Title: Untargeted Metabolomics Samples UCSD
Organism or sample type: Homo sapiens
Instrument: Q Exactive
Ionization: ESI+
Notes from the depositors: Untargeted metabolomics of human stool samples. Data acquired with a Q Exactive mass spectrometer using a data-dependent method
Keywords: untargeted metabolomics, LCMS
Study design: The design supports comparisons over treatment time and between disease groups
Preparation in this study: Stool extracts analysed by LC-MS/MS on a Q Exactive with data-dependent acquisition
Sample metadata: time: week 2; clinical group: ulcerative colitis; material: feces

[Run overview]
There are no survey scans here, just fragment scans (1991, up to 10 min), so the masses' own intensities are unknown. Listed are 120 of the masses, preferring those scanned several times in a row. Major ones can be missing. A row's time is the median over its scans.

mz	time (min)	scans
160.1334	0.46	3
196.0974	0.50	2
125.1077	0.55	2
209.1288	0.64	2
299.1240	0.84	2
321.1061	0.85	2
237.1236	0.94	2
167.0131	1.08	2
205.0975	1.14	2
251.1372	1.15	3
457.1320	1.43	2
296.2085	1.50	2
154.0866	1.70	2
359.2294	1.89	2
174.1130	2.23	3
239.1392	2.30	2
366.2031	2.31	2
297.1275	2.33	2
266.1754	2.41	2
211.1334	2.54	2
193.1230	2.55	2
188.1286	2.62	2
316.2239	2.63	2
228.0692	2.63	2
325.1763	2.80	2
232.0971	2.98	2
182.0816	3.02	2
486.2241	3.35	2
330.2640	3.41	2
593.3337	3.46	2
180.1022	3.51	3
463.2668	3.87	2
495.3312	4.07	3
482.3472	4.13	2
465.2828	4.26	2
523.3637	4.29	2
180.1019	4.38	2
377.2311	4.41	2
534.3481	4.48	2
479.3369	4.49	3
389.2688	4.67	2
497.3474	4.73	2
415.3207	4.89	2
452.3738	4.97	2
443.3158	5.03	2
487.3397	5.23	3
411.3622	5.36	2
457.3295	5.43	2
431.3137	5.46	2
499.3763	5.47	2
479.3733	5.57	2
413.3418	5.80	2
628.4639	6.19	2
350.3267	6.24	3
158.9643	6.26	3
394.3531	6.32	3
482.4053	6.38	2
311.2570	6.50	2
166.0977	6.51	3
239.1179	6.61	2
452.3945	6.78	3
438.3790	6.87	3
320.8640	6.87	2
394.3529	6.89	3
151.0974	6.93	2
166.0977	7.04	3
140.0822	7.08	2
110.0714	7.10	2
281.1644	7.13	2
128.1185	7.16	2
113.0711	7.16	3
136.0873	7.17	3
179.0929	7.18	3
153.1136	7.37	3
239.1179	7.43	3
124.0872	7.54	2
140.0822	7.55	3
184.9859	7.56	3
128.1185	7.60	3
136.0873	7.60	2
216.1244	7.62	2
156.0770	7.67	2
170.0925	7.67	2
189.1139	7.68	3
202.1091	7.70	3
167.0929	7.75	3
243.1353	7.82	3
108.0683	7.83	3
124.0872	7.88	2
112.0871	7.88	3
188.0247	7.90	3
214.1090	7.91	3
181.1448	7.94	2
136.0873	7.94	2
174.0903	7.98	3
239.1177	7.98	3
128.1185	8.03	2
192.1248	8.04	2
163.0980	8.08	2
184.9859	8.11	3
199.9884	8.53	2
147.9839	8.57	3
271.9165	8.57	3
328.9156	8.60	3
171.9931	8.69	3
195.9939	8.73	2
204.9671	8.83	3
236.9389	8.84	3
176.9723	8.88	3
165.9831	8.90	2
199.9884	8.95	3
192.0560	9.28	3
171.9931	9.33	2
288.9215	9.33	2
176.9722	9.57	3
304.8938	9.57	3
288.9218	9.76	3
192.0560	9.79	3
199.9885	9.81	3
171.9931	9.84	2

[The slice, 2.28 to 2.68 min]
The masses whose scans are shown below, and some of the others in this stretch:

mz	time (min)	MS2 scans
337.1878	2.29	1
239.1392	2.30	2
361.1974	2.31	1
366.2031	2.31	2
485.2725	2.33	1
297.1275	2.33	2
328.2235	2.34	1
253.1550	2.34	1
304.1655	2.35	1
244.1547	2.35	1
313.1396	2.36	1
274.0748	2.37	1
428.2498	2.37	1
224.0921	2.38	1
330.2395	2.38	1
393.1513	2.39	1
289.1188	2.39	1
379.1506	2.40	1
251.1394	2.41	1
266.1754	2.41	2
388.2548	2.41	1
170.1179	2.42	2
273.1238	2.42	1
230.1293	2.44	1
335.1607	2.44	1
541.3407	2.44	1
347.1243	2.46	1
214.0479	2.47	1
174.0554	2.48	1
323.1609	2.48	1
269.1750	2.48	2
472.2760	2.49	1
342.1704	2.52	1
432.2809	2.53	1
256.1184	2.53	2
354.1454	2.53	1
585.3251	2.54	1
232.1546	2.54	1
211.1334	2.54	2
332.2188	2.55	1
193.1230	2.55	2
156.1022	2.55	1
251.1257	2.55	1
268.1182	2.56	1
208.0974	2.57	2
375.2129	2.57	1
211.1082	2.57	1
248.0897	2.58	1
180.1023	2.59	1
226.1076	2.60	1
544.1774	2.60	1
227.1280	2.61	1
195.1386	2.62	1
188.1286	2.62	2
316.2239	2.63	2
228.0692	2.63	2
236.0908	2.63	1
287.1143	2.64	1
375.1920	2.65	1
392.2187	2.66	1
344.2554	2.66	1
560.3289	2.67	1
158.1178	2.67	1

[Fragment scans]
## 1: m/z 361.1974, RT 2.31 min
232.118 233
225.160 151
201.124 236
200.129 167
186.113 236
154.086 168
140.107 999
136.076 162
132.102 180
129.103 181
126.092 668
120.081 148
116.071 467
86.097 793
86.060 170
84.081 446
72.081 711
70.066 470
Tentative composition C16H29N2O7+.
Peaks:
70.066: C4H8N+
72.081: C4H10N+
84.081: C5H10N+
86.060: C4H8NO+
86.097: C5H12N+
116.071: C5H10NO2+
120.081: C8H10N+
126.092: C7H12NO+
129.103: C6H13N2O+
132.102: C6H14NO2+
136.076: C8H10NO+
140.107: C8H14NO+
154.086: C8H12NO2+
186.113: C9H16NO3+
200.129: C10H18NO3+
201.124: C9H17N2O3+
225.160: C12H21N2O2+
232.118: C10H18NO5+

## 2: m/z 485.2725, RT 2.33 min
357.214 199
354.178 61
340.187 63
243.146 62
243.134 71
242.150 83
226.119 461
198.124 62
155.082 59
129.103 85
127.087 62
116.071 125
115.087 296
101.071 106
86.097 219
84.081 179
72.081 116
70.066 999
Likely formula C21H36N6O7 ([M+H]+, ion C21H37N6O7+). Likely class: Polypeptides.
Peaks:
70.066: C4H8N+
72.081: C4H10N+
84.081: C5H10N+
86.097: C5H12N+
101.071: C4H9N2O+
115.087: C5H11N2O+
116.071: C5H10NO2+
127.087: C6H11N2O+
129.103: C6H13N2O+
155.082: C7H11N2O2+
198.124: C9H16N3O2+
226.119: C10H16N3O3+
242.150: C11H20N3O3+
243.134: C11H19N2O4+
243.146: C10H19N4O3+
340.187: C16H26N3O5+
354.178: C15H24N5O5+
357.214: C16H29N4O5+

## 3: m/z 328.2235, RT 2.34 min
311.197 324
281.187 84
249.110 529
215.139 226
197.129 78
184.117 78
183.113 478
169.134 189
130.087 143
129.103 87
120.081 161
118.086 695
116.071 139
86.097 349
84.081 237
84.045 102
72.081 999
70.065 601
Likely formula C16H29N3O4 ([M+H]+, ion C16H30N3O4+).
Peaks:
70.065: C4H8N+
72.081: C4H10N+
84.045: C4H6NO+
84.081: C5H10N+
86.097: C5H12N+
116.071: C5H10NO2+
118.086: C5H12NO2+
120.081: C8H10N+
129.103: C6H13N2O+
130.087: C6H12NO2+
169.134: C9H17N2O+
183.113: C9H15N2O2+
197.129: C10H17N2O2+
215.139: C10H19N2O3+
281.187: C15H25N2O3+ loss of CH5NO
311.197: C16H27N2O4+ loss of NH3

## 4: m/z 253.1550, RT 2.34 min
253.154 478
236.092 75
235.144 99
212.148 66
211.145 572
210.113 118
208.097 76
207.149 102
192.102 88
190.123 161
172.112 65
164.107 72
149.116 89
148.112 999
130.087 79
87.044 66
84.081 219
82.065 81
Composition C13H21N2O3+; not identified further. Likely class: Carboxylic acids and derivatives.
Peaks:
82.065: C5H8N+
84.081: C5H10N+
87.044: C4H7O2+
130.087: C6H12NO2+
148.112: C10H14N+
164.107: C10H14NO+ loss of C3H7NO2
172.112: C12H14N+
190.123: C12H16NO+ loss of CH5NO2
192.102: C11H14NO2+ loss of C2H7NO
207.149: C12H19N2O+ loss of CH2O2
208.097: C11H14NO3+ loss of C2H7N
210.113: C11H16NO3+ loss of C2H5N
211.145: C11H19N2O2+ loss of C2H2O
235.144: C13H19N2O2+ loss of H2O
253.154: precursor

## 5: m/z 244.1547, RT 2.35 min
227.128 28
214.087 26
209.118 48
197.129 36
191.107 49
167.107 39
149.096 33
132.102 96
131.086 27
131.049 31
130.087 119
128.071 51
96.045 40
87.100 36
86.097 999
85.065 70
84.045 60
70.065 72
Composition C12H22NO4+; not identified further. Likely class: Carboxylic acids and derivatives.
Peaks:
70.065: C4H8N+
84.045: C4H6NO+
85.065: C5H9O+
86.097: C5H12N+
96.045: C5H6NO+
128.071: C6H10NO2+
130.087: C6H12NO2+
132.102: C6H14NO2+
191.107: C12H15O2+ loss of 2 H2O + NH3
209.118: C12H17O3+ loss of H2O + NH3

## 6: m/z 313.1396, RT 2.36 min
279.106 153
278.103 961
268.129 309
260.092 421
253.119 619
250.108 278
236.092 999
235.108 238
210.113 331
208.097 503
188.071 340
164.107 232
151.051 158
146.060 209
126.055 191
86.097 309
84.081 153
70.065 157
Tentative composition C14H21N2O6+.
Peaks:
70.065: C4H8N+
84.081: C5H10N+
86.097: C5H12N+
126.055: C6H8NO2+
146.060: C9H8NO+
151.051: C7H7N2O2+
164.107: C10H14NO+
188.071: C11H10NO2+
208.097: C11H14NO3+
210.113: C11H16NO3+
235.108: C12H15N2O3+ loss of C2H6O3
236.092: C12H14NO4+ loss of C2H7NO2
250.108: C13H16NO4+ loss of CH5NO2
253.119: C12H17N2O4+ loss of C2H4O2
260.092: C14H14NO4+ loss of 2 H2O + NH3
278.103: C14H16NO5+ loss of H2O + NH3

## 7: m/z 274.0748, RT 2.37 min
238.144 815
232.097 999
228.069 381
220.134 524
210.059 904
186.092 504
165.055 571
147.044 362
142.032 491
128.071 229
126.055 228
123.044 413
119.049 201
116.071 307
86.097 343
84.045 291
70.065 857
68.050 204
Losses from the precursor: CH2O2 to 228.069, CH2O2 + H2O to 210.059, C5H8O4 to 142.032. Low-mass fragments fit 128.071 C6H10NO2+, 126.055 C6H8NO2+, 123.044 C7H7O2+, 116.071 C5H10NO2+, 86.097 C5H12N+, 84.045 C4H6NO+, 70.065 C4H8N+, 68.050 C4H6N+. Possible markers: 86.097 (leucine or isoleucine immonium), 84.045 (glutamate or glutamine fragment), 70.065 (proline immonium).

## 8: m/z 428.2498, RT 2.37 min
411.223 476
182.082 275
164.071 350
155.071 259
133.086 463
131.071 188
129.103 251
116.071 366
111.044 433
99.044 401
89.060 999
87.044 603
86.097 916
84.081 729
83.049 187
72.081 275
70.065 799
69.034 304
Composition C18H38NO10+; not identified further.
Peaks:
69.034: C4H5O+
83.049: C5H7O+
87.044: C4H7O2+
89.060: C4H9O2+
99.044: C5H7O2+
111.044: C6H7O2+
131.071: C6H11O3+
133.086: C6H13O3+
155.071: C8H11O3+
164.071: C9H10NO2+
182.082: C9H12NO3+
411.223: C18H35O10+ loss of NH3

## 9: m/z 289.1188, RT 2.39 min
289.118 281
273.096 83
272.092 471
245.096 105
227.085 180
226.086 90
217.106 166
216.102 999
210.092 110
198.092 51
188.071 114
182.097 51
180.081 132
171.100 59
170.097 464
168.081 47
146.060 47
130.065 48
Likely formula C15H16N2O4 ([M+H]+, ion C15H17N2O4+). Likely class: Harmala alkaloids.
Peaks:
130.065: C9H8N+
146.060: C9H8NO+
168.081: C12H10N+
170.097: C12H12N+
180.081: C13H10N+
182.097: C13H12N+
188.071: C11H10NO2+
198.092: C13H12NO+ loss of C2H5NO3
210.092: C14H12NO+ loss of CH5NO3
216.102: C13H14NO2+ loss of C2H3NO2
226.086: C14H12NO2+ loss of CH5NO2
272.092: C15H14NO4+ loss of NH3
289.118: precursor
Structure candidates for C15H16N2O4 [M+H]+, most likely first:
O=C(O)CCC1NC(C(=O)O)Cc2c1[nH]c1ccccc21: 50%
O=C(O)CCC1(C(=O)O)NCCc2c1[nH]c1ccccc21: 5%
something else: 45%

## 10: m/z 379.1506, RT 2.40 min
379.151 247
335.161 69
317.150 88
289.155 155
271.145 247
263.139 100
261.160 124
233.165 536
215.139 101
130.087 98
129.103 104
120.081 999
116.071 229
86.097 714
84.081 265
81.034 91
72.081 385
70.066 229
Best formula C18H22N2O7 as [M+H]+; not identified further.
Peaks:
70.066: C4H8N+
72.081: C4H10N+
81.034: C5H5O+
84.081: C5H10N+
86.097: C5H12N+
116.071: C5H10NO2+
120.081: C8H10N+
129.103: C6H13N2O+
130.087: C6H12NO2+
215.139: C10H19N2O3+
233.165: C14H21N2O+
261.160: C15H21N2O2+
263.139: C14H19N2O3+
271.145: C16H19N2O2+
289.155: C16H21N2O3+ loss of C2H2O4
317.150: C17H21N2O4+ loss of CH2O3
335.161: C17H23N2O5+ loss of CO2
379.151: precursor

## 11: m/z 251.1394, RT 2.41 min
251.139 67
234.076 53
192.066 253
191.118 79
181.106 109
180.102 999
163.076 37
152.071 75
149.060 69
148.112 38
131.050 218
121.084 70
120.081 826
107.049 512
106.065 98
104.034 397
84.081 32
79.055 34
Likely formula C13H18N2O3 ([M+H]+, ion C13H19N2O3+). Likely class: Carboxylic acids and derivatives.
Peaks:
104.034: C3H6NO3+
106.065: C7H8N+
107.049: C7H7O+
120.081: C8H10N+
131.050: C9H7O+
149.060: C9H9O2+
152.071: C8H10NO2+ loss of C5H9NO
180.102: C10H14NO2+ loss of C3H5NO
191.118: C11H15N2O+ loss of C2H4O2
192.066: C10H10NO3+ loss of C3H9N
251.139: precursor
Structure candidates for C13H18N2O3 [M+H]+, most likely first:
COC(=O)C(Cc1ccccc1)NC(=O)C(C)N: 18%
something else: 82%

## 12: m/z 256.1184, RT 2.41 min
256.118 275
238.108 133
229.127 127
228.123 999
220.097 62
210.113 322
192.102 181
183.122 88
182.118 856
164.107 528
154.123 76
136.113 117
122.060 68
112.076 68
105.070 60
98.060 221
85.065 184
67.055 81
Composition C12H18NO5+; not identified further.
Peaks:
67.055: C5H7+
85.065: C5H9O+
98.060: C5H8NO+
105.070: C8H9+
112.076: C6H10NO+
122.060: C7H8NO+
136.113: C9H14N+
154.123: C9H16NO+
164.107: C10H14NO+ loss of C2H4O4
182.118: C10H16NO2+ loss of C2H2O3
192.102: C11H14NO2+ loss of CH2O2 + H2O
210.113: C11H16NO3+ loss of CH2O2
220.097: C12H14NO3+ loss of 2 H2O
228.123: C11H18NO4+ loss of CO
238.108: C12H16NO4+ loss of H2O
256.118: precursor

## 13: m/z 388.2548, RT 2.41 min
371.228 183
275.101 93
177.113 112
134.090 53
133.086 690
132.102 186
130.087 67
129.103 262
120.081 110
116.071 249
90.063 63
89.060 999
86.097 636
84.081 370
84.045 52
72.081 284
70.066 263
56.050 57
Composition C16H38NO9+; not identified further. Likely class: Organooxygen compounds.
Peaks:
89.060: C4H9O2+
133.086: C6H13O3+
177.113: C8H17O4+
371.228: C16H35O9+ loss of NH3

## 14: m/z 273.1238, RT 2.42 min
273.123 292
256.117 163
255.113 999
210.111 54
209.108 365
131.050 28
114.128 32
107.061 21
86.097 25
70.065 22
Likely formula C15H16N2O3 ([M+H]+, ion C15H17N2O3+). Likely class: Carboxylic acids and derivatives.
Peaks:
209.108: C14H13N2+ loss of CH2O2 + H2O
255.113: C15H15N2O2+ loss of H2O
273.123: precursor

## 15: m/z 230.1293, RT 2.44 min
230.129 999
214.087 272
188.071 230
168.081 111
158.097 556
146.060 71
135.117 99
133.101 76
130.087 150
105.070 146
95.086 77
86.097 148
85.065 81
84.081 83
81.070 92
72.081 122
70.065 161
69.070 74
Low-mass fragments fit 158.097 C11H12N+, 135.117 C10H15+, 133.101 C10H13+, 105.070 C8H9+, 95.086 C7H11+, 86.097 C5H12N+, 85.065 C5H9O+, 84.081 C5H10N+, 81.070 C6H9+, 72.081 C4H10N+, 70.065 C4H8N+, 69.070 C5H9+. Possible markers: 86.097 (leucine or isoleucine immonium), 70.065 (proline immonium).

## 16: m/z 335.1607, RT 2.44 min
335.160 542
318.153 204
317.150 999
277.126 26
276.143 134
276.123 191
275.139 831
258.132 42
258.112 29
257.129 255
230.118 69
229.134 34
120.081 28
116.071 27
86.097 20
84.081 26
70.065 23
Likely formula C17H22N2O5 ([M+H]+, ion C17H23N2O5+).
Peaks:
230.118: C14H16NO2+
257.129: C15H17N2O2+ loss of C2H6O3
275.139: C15H19N2O3+ loss of C2H4O2
276.123: C15H18NO4+ loss of C2H5NO
317.150: C17H21N2O4+ loss of H2O
335.160: precursor

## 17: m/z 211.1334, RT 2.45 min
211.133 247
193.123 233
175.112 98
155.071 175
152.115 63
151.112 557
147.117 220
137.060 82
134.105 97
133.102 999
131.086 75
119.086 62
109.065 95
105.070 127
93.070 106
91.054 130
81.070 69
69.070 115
C12H18O3, seen as [M+H]+. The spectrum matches Jasmonic acid, C(=CCC1C(=O)CCC1CC(=O)O)CC (MSI level 2). Class: Fatty Acyls.
Peaks:
69.070: C5H9+ from *CC=CCC
81.070: C6H9+
91.054: C7H7+
93.070: C7H9+
105.070: C8H9+
109.065: C7H9O+
119.086: C9H11+ loss of C3H8O3
131.086: C10H11+
133.102: C10H13+ loss of C2H6O3
137.060: C8H9O2+ loss of C4H10O
147.117: C11H15+ loss of CH2O2 + H2O
151.112: C10H15O+ from *C1CCC(=O)C1CC=CCC
155.071: C8H11O3+ from *CC1C(=O)CCC1CC(=O)O
175.112: C12H15O+ loss of 2 H2O
193.123: C12H17O2+ loss of H2O
211.133: precursor

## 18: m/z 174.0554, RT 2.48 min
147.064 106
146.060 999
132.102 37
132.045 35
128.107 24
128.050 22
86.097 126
Likely formula C10H7NO2 ([M+H]+, ion C10H8NO2+).
Peaks:
146.060: C9H8NO+ loss of CO
Structure candidates, most likely first:
N-Phenylmaleimide, O=C1C=CC(=O)N1c1ccccc1 as [M+H]+: 9%
(2-oxo-2,3-dihydro-1H-indol-3-yl)acetic acid, O=C(O)CC1C(O)=Nc2ccccc21 as [M+H-H2O]+: 6%
something else: 85%

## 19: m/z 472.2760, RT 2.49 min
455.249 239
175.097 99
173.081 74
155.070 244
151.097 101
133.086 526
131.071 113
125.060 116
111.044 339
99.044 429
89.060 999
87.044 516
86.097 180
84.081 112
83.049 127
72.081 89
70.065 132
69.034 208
Likely formula C20H38O11 ([M+NH4]+, ion C20H42NO11+).
Peaks:
69.034: C4H5O+
83.049: C5H7O+
87.044: C4H7O2+
89.060: C4H9O2+
99.044: C5H7O2+
111.044: C6H7O2+
125.060: C7H9O2+
131.071: C6H11O3+
133.086: C6H13O3+
151.097: C6H15O4+
155.070: C8H11O3+
173.081: C8H13O4+
175.097: C8H15O4+
455.249: C20H39O11+ loss of NH3
Structure candidates for C20H38O11 [M+NH4]+, most likely first:
OCCOCCOCCOCCOC1COC2C(OCCOCCOCCO)COC12 (in silico): 12%
OCCOCCOCCOCCOC=COC=COCCOCCOCCOCCO (in silico): 3%
something else: 85%

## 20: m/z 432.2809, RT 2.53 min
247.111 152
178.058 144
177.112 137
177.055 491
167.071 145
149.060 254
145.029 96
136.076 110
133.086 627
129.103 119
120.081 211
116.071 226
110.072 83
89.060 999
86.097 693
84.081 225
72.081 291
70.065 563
Composition C18H42NO10+; not identified further. Likely class: Organooxygen compounds.
Peaks:
89.060: C4H9O2+
133.086: C6H13O3+
145.029: C9H5O2+
149.060: C9H9O2+
167.071: C9H11O3+
177.055: C10H9O3+
177.112: C8H17O4+

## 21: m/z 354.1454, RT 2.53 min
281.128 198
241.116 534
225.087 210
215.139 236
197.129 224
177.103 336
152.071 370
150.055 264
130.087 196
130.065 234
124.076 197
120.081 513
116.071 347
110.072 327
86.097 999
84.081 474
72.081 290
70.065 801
Low-mass fragments fit 152.071 C8H10NO2+, 130.087 C6H12NO2+, 130.065 C9H8N+, 124.076 C7H10NO+, 120.081 C8H10N+, 116.071 C5H10NO2+, 110.072 C5H8N3+, 86.097 C5H12N+, 84.081 C5H10N+, 72.081 C4H10N+, 70.065 C4H8N+. Possible markers: 130.065 (indole methylene), 120.081 (phenylalanine immonium), 110.072 (histidine immonium).

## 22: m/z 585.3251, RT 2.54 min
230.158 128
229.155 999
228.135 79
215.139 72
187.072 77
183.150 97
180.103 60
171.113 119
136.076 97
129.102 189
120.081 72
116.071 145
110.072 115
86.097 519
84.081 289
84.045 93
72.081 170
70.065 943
Likely formula C26H44N6O9 ([M+H]+, ion C26H45N6O9+).
Peaks:
70.065: C4H8N+
72.081: C4H10N+
84.045: C4H6NO+
84.081: C5H10N+
86.097: C5H12N+
110.072: C5H8N3+
116.071: C5H10NO2+
120.081: C8H10N+
129.102: C6H13N2O+
136.076: C8H10NO+
171.113: C8H15N2O2+
180.103: C10H14NO2+
183.150: C10H19N2O+
187.072: C7H11N2O4+
215.139: C10H19N2O3+
228.135: C10H18N3O3+
229.155: C11H21N2O3+

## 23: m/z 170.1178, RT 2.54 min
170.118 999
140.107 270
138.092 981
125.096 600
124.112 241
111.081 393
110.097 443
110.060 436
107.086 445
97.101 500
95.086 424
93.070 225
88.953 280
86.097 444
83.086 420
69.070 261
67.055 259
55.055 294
Composition C9H16NO2+; not identified further.
Peaks:
55.055: C4H7+
67.055: C5H7+
69.070: C5H9+
83.086: C6H11+ loss of C3H5NO2
86.097: C5H12N+ loss of C4H4O2
93.070: C7H9+ loss of C2H7NO2
95.086: C7H11+ loss of C2H5NO2
97.101: C7H13+ loss of C2H3NO2
107.086: C8H11+ loss of CH5NO2
110.060: C6H8NO+ loss of C3H8O
110.097: C7H12N+ loss of C2H4O2
111.081: C7H11O+ loss of C2H5NO
124.112: C8H14N+ loss of CH2O2
125.096: C8H13O+ loss of CH3NO
138.092: C8H12NO+ loss of CH4O
140.107: C8H14NO+ loss of CH2O
170.118: precursor

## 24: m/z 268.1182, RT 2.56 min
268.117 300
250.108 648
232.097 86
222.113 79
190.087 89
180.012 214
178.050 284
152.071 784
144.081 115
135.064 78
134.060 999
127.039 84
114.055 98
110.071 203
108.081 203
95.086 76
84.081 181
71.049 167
Likely formula C13H17NO5 ([M+H]+, ion C13H18NO5+).
Peaks:
71.049: C4H7O+
84.081: C5H10N+
95.086: C7H11+
108.081: C7H10N+
114.055: C5H8NO2+
127.039: C6H7O3+
134.060: C8H8NO+
144.081: C10H10N+
152.071: C8H10NO2+
178.050: C9H8NO3+ loss of C4H10O2
190.087: C11H12NO2+ loss of C2H6O3
222.113: C12H16NO3+ loss of CH2O2
232.097: C13H14NO3+ loss of 2 H2O
250.108: C13H16NO4+ loss of H2O
268.117: precursor

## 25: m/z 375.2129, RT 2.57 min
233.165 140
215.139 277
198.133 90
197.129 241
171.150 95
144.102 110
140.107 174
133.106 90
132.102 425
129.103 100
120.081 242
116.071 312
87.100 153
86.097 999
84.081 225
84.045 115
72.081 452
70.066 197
Ranked ion formulas (unconfirmed): C17H31N2O7+ 0.58. Assuming C17H31N2O7+: peaks explained: 233.165 C14H21N2O+, 215.139 C10H19N2O3+, 197.129 C10H17N2O2+, 171.150 C9H19N2O+, 144.102 C7H14NO2+, 140.107 C8H14NO+, 132.102 C6H14NO2+, 129.103 C6H13N2O+, 120.081 C8H10N+, 116.071 C5H10NO2+, 86.097 C5H12N+, 84.081 C5H10N+, 84.045 C4H6NO+, 72.081 C4H10N+, 70.066 C4H8N+.

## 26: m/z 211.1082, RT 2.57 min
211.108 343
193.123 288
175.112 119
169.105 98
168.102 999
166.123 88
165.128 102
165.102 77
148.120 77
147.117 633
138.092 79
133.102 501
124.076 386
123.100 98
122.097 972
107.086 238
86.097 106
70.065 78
Likely formula C10H14N2O3 ([M+H]+, ion C10H15N2O3+).
Peaks:
70.065: C4H8N+
86.097: C5H12N+
107.086: C8H11+
122.097: C8H12N+ loss of C2H3NO3
124.076: C7H10NO+ loss of C3H5NO2
138.092: C8H12NO+ loss of C2H3NO2
165.102: C9H13N2O+ loss of CH2O2
168.102: C9H14NO2+ loss of HNCO
211.108: precursor

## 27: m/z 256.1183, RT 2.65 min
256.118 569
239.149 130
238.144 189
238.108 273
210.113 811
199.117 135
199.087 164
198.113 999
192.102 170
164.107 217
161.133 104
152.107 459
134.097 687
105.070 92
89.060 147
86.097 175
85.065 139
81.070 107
Likely formula C12H17NO5 ([M+H]+, ion C12H18NO5+).
Peaks:
81.070: C6H9+
85.065: C5H9O+
86.097: C5H12N+
89.060: C4H9O2+
105.070: C8H9+
134.097: C9H12N+
152.107: C9H14NO+
164.107: C10H14NO+ loss of C2H4O4
192.102: C11H14NO2+ loss of CH2O2 + H2O
198.113: C10H16NO3+ loss of C2H2O2
210.113: C11H16NO3+ loss of CH2O2
238.108: C12H16NO4+ loss of H2O
256.118: precursor

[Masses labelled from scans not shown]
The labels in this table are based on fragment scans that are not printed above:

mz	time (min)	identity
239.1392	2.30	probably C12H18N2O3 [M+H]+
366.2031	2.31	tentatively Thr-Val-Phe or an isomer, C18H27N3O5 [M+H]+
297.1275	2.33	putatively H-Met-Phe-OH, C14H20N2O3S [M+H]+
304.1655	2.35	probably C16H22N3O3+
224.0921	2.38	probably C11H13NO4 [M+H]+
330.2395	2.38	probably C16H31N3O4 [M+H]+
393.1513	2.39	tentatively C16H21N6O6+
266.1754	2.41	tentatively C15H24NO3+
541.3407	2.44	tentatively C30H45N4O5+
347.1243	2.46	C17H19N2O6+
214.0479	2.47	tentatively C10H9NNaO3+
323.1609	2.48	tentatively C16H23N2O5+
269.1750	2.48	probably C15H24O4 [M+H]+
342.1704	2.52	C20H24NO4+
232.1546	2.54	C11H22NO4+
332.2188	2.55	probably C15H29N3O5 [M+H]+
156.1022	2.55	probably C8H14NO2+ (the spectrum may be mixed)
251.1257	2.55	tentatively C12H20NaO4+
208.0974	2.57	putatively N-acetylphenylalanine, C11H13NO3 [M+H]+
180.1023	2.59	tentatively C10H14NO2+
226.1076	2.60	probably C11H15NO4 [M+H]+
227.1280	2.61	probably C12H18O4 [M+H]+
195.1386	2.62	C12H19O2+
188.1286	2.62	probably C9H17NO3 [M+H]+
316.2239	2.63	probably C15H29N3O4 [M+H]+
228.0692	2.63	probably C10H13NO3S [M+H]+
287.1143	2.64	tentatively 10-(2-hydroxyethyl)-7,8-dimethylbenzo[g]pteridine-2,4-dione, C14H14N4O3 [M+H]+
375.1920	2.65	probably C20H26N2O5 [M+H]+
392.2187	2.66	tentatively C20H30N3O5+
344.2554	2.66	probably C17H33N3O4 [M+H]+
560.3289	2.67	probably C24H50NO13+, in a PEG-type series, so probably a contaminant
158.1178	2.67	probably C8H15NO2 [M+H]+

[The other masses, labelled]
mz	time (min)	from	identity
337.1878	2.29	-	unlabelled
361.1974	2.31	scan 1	tentatively C16H29N2O7+
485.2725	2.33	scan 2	probably C21H36N6O7 [M+H]+
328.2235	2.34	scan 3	probably C16H29N3O4 [M+H]+
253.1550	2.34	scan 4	C13H21N2O3+
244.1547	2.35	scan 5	C12H22NO4+
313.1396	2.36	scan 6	tentatively C14H21N2O6+
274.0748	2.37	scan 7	unlabelled
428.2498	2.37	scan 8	C18H38NO10+
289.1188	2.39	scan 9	probably C15H16N2O4 [M+H]+
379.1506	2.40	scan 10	probably C18H22N2O7 [M+H]+
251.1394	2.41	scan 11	probably C13H18N2O3 [M+H]+
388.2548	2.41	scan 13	C16H38NO9+
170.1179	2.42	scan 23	C9H16NO2+
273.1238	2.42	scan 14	probably C15H16N2O3 [M+H]+
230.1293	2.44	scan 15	unlabelled
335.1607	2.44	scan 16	probably C17H22N2O5 [M+H]+
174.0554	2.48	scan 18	probably C10H7NO2 [M+H]+
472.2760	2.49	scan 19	probably C20H38O11 [M+NH4]+
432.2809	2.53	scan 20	C18H42NO10+
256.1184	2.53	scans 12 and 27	probably C12H17NO5 [M+H]+
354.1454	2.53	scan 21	unlabelled
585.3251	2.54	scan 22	probably C26H44N6O9 [M+H]+
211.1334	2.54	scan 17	putatively Jasmonic acid, C12H18O3 [M+H]+
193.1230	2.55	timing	probably [M+H-H2O]+ of the molecule that gives 211.1334 (putatively Jasmonic acid)
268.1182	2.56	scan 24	probably C13H17NO5 [M+H]+
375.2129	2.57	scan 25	unlabelled
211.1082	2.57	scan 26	probably C10H14N2O3 [M+H]+
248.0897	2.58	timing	probably [M+Na]+ of the molecule that gives 226.1076 (C11H15NO4)
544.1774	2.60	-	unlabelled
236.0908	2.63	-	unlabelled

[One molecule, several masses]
- At 2.54 min, 2 masses probably come from one molecule, putatively Jasmonic acid (C12H18O3): 211.1334 [M+H]+ and 193.1230 [M+H-H2O]+.
- At 2.60 min, 2 masses probably come from one molecule, C11H15NO4: 226.1076 [M+H]+ and 248.0897 [M+Na]+.